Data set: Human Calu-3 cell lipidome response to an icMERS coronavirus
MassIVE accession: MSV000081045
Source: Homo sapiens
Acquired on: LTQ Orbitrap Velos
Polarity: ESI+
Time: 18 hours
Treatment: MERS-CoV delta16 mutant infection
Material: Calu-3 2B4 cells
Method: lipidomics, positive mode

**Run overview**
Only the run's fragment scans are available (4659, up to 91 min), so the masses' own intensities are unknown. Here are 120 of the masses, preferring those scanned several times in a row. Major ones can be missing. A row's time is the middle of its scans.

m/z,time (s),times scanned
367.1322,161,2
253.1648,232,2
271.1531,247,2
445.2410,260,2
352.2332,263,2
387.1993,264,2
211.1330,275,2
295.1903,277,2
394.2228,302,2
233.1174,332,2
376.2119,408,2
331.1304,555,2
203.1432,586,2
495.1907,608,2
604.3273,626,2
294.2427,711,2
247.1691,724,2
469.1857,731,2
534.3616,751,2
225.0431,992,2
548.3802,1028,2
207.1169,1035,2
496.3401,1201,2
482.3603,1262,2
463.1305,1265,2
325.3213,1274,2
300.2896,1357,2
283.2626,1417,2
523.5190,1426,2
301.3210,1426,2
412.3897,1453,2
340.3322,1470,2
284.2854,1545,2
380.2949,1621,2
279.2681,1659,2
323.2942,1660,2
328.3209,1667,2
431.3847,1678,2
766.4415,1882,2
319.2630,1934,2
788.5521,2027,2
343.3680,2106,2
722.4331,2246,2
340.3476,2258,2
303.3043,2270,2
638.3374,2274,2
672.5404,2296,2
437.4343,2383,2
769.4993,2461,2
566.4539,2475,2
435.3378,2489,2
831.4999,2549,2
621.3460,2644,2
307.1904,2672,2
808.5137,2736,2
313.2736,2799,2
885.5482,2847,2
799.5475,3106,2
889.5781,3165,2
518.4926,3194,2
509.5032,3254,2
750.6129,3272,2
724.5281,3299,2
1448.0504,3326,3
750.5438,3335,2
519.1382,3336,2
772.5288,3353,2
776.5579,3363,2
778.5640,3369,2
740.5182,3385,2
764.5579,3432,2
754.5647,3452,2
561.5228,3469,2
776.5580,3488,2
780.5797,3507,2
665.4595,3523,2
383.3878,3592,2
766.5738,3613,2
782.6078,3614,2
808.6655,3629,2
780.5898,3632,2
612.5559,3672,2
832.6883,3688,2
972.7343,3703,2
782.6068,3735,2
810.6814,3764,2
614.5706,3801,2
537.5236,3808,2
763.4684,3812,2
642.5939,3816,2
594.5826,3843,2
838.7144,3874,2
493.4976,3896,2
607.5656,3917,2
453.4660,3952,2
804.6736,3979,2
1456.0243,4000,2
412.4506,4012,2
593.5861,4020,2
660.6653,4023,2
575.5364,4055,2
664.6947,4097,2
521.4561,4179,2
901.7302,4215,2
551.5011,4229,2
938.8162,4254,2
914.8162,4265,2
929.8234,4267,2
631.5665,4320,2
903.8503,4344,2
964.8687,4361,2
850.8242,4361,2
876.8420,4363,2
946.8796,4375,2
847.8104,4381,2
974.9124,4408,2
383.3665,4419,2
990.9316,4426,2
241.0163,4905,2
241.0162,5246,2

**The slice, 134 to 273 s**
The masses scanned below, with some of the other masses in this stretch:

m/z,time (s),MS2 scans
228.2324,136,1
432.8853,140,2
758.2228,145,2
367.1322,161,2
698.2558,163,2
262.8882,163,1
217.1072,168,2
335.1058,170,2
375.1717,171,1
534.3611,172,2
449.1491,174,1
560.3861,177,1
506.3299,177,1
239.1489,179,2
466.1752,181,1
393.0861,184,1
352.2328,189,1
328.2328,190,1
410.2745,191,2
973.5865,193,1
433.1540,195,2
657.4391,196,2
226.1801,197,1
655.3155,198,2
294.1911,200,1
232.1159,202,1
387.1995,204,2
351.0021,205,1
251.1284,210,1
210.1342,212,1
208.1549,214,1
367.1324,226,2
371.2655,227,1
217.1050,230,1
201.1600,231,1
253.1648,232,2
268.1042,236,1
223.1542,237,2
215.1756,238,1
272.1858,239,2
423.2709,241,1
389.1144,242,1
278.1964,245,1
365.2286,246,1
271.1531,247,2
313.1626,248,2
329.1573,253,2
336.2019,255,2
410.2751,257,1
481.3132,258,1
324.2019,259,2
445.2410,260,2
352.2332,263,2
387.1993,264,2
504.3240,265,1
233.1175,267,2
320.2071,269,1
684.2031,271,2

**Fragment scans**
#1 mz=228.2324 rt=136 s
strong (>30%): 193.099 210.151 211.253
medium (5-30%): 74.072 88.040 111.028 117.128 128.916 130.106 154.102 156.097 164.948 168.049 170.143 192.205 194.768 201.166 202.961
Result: Small ions: 117.128 C7H17O+.

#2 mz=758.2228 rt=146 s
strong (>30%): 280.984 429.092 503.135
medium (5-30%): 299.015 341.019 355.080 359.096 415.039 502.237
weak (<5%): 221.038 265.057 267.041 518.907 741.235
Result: Likely siloxane background ion. A better scan would help confirm this.

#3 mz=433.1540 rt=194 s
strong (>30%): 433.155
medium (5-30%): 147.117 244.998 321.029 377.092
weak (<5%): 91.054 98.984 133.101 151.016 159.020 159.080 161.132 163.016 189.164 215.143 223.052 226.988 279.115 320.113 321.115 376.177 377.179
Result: Precursor loses C4H8 to 377.092. Small ions: 147.117 C11H15+. Formula candidates: C24H27NaO4P+ 0.08.

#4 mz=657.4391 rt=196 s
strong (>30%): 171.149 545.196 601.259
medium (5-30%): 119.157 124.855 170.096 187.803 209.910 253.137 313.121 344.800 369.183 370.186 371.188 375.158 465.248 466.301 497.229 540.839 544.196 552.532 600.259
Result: Small ions: 171.149 C9H19N2O+, 170.096 C12H12N+.

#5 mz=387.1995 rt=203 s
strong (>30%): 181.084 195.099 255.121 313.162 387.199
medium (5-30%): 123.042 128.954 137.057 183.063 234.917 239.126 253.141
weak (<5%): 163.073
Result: Ion C17H32NaO8+, likely [M+Na]+ of C17H32O8; structure open. A better scan would help confirm this.
Annotated peaks:
123.042 C5H8NaO2+
137.057 C6H10NaO2+
163.073 C8H12NaO2+
181.084 C8H14NaO3+
183.063 C7H12NaO4+
195.099 C9H16NaO3+
239.126 C11H20NaO4+
253.141 C12H22NaO4+
255.121 C11H20NaO5+
313.162 C14H26NaO6+ loss of C3H6O2
387.199 precursor

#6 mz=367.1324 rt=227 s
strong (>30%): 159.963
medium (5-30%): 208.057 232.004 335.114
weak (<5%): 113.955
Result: Composition C17H23N2O5S+; not identified further. A better scan would help confirm this. Much of the strong signal is not assigned to this ion.

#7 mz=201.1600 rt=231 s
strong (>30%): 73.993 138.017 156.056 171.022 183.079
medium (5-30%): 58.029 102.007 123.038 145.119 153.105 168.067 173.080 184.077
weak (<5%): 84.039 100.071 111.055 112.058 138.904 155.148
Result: Small ions: 58.029 C2H4NO+.

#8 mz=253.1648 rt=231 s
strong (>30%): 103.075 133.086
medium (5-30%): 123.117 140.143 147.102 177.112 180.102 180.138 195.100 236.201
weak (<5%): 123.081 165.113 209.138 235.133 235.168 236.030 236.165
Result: Tentatively 2,5,8,11,14-Pentaoxahexadecan-16-ol, COCCOCCOCCOCCOCCO (C11H24O6, [M+H]+). Likely class: Organooxygen compounds.
Ranked candidates for C11H24O6 [M+H]+:
2,5,8,11,14-Pentaoxahexadecan-16-ol, COCCOCCOCCOCCOCCO (61%)
not listed (39%)
Annotated peaks:
103.075 C5H11O2+
123.117 C9H15+
133.086 C6H13O3+
147.102 C7H15O3+
177.112 C8H17O4+ loss of C3H8O2

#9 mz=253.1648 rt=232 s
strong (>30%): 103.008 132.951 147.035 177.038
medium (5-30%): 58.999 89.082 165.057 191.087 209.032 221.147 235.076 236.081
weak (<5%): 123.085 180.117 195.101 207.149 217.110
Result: Composition C11H25O6+; not identified further. A better scan would help confirm this. Much of the strong signal is not assigned to this ion.

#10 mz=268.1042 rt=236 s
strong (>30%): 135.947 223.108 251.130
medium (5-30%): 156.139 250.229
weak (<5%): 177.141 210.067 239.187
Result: Composition C10H14N5O4+; not identified further. A better scan would help confirm this. Much of the strong signal is not assigned to this ion.

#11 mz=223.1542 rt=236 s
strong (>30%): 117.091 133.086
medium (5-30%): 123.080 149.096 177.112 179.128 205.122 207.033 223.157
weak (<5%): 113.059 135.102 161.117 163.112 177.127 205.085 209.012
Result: Tentatively 3,6,9,12-Tetraoxatetradecan-1-ol, CCOCCOCCOCCOCCO (C10H22O5, [M+H]+). Likely class: Organooxygen compounds.
Ranked candidates for C10H22O5 [M+H]+:
3,6,9,12-Tetraoxatetradecan-1-ol, CCOCCOCCOCCOCCO (68%)
not listed (32%)
Annotated peaks:
117.091 C6H13O2+
123.080 C8H11O+
133.086 C6H13O3+ loss of C4H10O2
135.102 C6H15O3+ loss of C4H8O2
161.117 C8H17O3+ loss of C2H6O2
177.112 C8H17O4+ loss of C2H6O
179.128 C8H19O4+ loss of C2H4O

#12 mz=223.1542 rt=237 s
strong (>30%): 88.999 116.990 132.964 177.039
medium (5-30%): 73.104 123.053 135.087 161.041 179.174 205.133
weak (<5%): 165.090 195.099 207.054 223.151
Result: Composition C10H23O5+; not identified further. A better scan would help confirm this. Much of the strong signal is not assigned to this ion.

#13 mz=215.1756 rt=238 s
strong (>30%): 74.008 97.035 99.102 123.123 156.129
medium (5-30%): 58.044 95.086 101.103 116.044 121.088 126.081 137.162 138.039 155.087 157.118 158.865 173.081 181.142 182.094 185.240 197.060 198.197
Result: Composition C11H23N2O2+; not identified further. A better scan would help confirm this. Much of the strong signal is not assigned to this ion.

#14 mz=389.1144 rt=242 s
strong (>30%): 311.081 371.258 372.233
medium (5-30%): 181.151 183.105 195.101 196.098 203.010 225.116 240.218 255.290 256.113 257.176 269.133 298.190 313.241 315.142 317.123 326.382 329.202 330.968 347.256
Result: Composition C17H22N2NaO5S+; not identified further. Another ion of the same compound would help confirm this. Much of the strong signal is not assigned to this ion.

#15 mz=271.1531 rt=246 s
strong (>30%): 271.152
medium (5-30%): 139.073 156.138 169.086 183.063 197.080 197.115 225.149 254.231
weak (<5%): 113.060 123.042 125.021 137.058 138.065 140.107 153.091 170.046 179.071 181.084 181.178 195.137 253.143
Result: Precursor loses CH2O2 to 225.149. Small ions: 113.060 C6H9O2+.

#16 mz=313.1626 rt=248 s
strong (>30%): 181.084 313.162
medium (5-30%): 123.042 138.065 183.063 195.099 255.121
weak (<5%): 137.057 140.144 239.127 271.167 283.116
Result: Ion C14H26NaO6+, likely [M+Na]+ of C14H26O6; structure open.
Annotated peaks:
123.042 C5H8NaO2+
181.084 C8H14NaO3+
183.063 C7H12NaO4+
195.099 C9H16NaO3+
255.121 C11H20NaO5+ loss of C3H6O
313.162 precursor

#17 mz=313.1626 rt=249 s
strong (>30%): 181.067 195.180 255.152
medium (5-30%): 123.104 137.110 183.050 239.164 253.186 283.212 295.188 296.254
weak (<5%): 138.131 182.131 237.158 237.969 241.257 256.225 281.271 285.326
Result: Tentative composition C14H26NaO6+. A better scan would help confirm this. Much of the strong signal is not assigned to this ion.

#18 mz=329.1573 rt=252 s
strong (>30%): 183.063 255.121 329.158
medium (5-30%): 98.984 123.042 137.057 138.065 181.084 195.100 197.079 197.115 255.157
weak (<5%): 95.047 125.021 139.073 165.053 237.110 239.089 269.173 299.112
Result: Precursor loses C2H2O3 to 255.157, C5H8O4 to 197.115. Formula candidates: C14H26NaO7+ 0.17.

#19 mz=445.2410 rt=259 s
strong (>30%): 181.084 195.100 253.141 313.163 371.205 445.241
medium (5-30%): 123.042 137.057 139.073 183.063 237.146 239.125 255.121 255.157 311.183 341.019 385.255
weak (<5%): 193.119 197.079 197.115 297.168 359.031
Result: Tentative composition C20H38NaO9+.
Annotated peaks:
123.042 C5H8NaO2+
137.057 C6H10NaO2+
139.073 C6H12NaO2+
181.084 C8H14NaO3+
183.063 C7H12NaO4+
193.119 C10H18NaO2+
195.100 C9H16NaO3+
197.079 C8H14NaO4+
197.115 C9H18NaO3+
237.146 C12H22NaO3+
239.125 C11H20NaO4+
253.141 C12H22NaO4+
255.121 C11H20NaO5+
255.157 C12H24NaO4+
297.168 C14H26NaO5+
311.183 C15H28NaO5+
313.163 C14H26NaO6+
371.205 C17H32NaO7+ loss of C3H6O2
445.241 precursor

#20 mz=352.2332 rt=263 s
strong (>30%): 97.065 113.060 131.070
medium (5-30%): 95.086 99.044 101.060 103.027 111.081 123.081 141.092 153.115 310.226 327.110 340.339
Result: Ion C16H34NO7+, likely [M+NH4]+ of C16H30O7; structure open.
Annotated peaks:
95.086 C7H11+
97.065 C6H9O+
99.044 C5H7O2+
101.060 C5H9O2+
111.081 C7H11O+
113.060 C6H9O2+
123.081 C8H11O+
131.070 C6H11O3+

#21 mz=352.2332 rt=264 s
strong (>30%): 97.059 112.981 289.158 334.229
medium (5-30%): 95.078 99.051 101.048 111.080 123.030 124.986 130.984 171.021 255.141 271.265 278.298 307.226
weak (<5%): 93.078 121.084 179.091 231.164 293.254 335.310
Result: Composition C16H34NO7+; not identified further. A better scan would help confirm this. Much of the strong signal is not assigned to this ion.

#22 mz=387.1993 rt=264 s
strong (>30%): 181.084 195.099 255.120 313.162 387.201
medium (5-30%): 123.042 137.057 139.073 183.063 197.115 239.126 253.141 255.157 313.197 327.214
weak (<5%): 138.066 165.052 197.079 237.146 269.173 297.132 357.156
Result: Ion C17H32NaO8+, likely [M+Na]+ of C17H32O8; structure open.
Annotated peaks:
123.042 C5H8NaO2+
137.057 C6H10NaO2+
139.073 C6H12NaO2+
181.084 C8H14NaO3+
183.063 C7H12NaO4+
195.099 C9H16NaO3+
197.079 C8H14NaO4+
197.115 C9H18NaO3+
237.146 C12H22NaO3+
239.126 C11H20NaO4+
253.141 C12H22NaO4+
255.120 C11H20NaO5+
255.157 C12H24NaO4+
269.173 C13H26NaO4+
313.162 C14H26NaO6+ loss of C3H6O2
313.197 C15H30NaO5+ loss of C2H2O3
387.201 precursor

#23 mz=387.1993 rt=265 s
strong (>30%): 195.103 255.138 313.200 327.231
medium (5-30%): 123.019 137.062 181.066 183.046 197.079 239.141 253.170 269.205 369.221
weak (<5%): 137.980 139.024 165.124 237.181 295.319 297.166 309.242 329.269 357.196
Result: Tentative composition C17H32NaO8+. A better scan would help confirm this.

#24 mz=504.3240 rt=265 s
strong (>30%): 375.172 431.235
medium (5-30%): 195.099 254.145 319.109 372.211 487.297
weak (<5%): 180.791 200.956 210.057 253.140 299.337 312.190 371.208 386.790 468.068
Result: Tentative composition C29H47NO4P+.
Ranked candidates for C29H43O4P [M+NH4]+:
CC(C)(C)c1cc2c(c(C(C)(C)C)c1)OP(=O)(O)Oc1c(cc(C(C)(C)C)cc1C(C)(C)C)C2 (47%)
not listed (53%)
Annotated peaks:
319.109 C17H20O4P+
375.172 C21H28O4P+
431.235 C25H36O4P+ loss of C4H11N
487.297 C29H44O4P+ loss of NH3

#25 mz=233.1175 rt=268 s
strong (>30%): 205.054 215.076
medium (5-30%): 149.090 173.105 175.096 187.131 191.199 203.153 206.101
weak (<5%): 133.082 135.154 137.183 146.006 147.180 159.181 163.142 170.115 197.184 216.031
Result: Composition C14H17O3+; not identified further. A better scan would help confirm this. Much of the strong signal is not assigned to this ion.

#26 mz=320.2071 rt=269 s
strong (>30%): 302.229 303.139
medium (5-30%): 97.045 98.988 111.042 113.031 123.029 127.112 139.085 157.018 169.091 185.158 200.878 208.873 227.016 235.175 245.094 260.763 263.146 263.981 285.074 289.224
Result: Tentative composition C15H30NO6+. A better scan would help confirm this. Much of the strong signal is not assigned to this ion.

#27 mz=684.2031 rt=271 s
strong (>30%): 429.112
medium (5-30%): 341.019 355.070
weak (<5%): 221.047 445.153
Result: Likely siloxane background ion. A better scan would help confirm this.

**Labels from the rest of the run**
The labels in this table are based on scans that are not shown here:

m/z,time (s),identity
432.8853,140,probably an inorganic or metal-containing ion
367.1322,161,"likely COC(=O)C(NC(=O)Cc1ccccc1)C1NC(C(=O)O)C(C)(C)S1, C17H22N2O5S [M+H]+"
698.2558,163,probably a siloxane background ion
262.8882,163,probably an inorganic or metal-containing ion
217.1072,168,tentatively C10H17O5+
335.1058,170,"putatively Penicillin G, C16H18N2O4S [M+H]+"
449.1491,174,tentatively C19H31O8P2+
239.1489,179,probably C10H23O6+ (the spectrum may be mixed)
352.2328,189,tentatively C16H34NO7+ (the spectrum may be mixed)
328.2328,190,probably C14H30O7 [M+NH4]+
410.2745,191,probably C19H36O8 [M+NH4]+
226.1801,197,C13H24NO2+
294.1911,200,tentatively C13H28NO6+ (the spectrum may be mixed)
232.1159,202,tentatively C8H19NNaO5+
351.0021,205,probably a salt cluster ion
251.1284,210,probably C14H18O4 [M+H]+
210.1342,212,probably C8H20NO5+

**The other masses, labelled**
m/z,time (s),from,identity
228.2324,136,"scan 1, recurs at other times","not assigned (perhaps background, or a peak's tail)"
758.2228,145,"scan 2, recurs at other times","probably a siloxane background ion (perhaps background, or a peak's tail)"
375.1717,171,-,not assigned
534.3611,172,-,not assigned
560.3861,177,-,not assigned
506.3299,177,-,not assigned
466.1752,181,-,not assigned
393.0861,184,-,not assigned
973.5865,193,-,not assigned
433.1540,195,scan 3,not assigned
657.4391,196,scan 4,not assigned
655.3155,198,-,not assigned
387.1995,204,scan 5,probably C17H32O8 [M+Na]+
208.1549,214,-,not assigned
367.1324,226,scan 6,probably C17H23N2O5S+ (the spectrum may be mixed)
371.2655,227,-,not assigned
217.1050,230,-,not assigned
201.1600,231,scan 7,not assigned
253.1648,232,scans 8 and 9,"tentatively 2,5,8,11,14-Pentaoxahexadecan-16-ol, C11H24O6 [M+H]+, usually a lab contaminant"
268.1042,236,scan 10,probably C10H14N5O4+ (the spectrum may be mixed)
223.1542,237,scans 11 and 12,"tentatively 3,6,9,12-Tetraoxatetradecan-1-ol, C10H22O5 [M+H]+, usually a lab contaminant"
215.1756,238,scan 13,probably C11H23N2O2+ (the spectrum may be mixed)
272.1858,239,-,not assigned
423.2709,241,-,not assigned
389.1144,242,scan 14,probably C17H22N2NaO5S+ (the spectrum may be mixed)
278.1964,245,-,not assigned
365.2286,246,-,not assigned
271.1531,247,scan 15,not assigned
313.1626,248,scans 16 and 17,probably C14H26O6 [M+Na]+
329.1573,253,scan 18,not assigned
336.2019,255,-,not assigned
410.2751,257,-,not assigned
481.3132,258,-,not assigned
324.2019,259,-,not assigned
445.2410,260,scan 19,tentatively C20H38NaO9+
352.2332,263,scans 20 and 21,probably C16H30O7 [M+NH4]+
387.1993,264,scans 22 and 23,probably C17H32O8 [M+Na]+
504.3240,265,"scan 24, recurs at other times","tentatively C29H47NO4P+ (perhaps background, or a peak's tail)"
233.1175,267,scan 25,probably C14H17O3+ (the spectrum may be mixed)
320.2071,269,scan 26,tentatively C15H30NO6+ (the spectrum may be mixed)
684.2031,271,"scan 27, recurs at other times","probably a siloxane background ion (perhaps background, or a peak's tail)"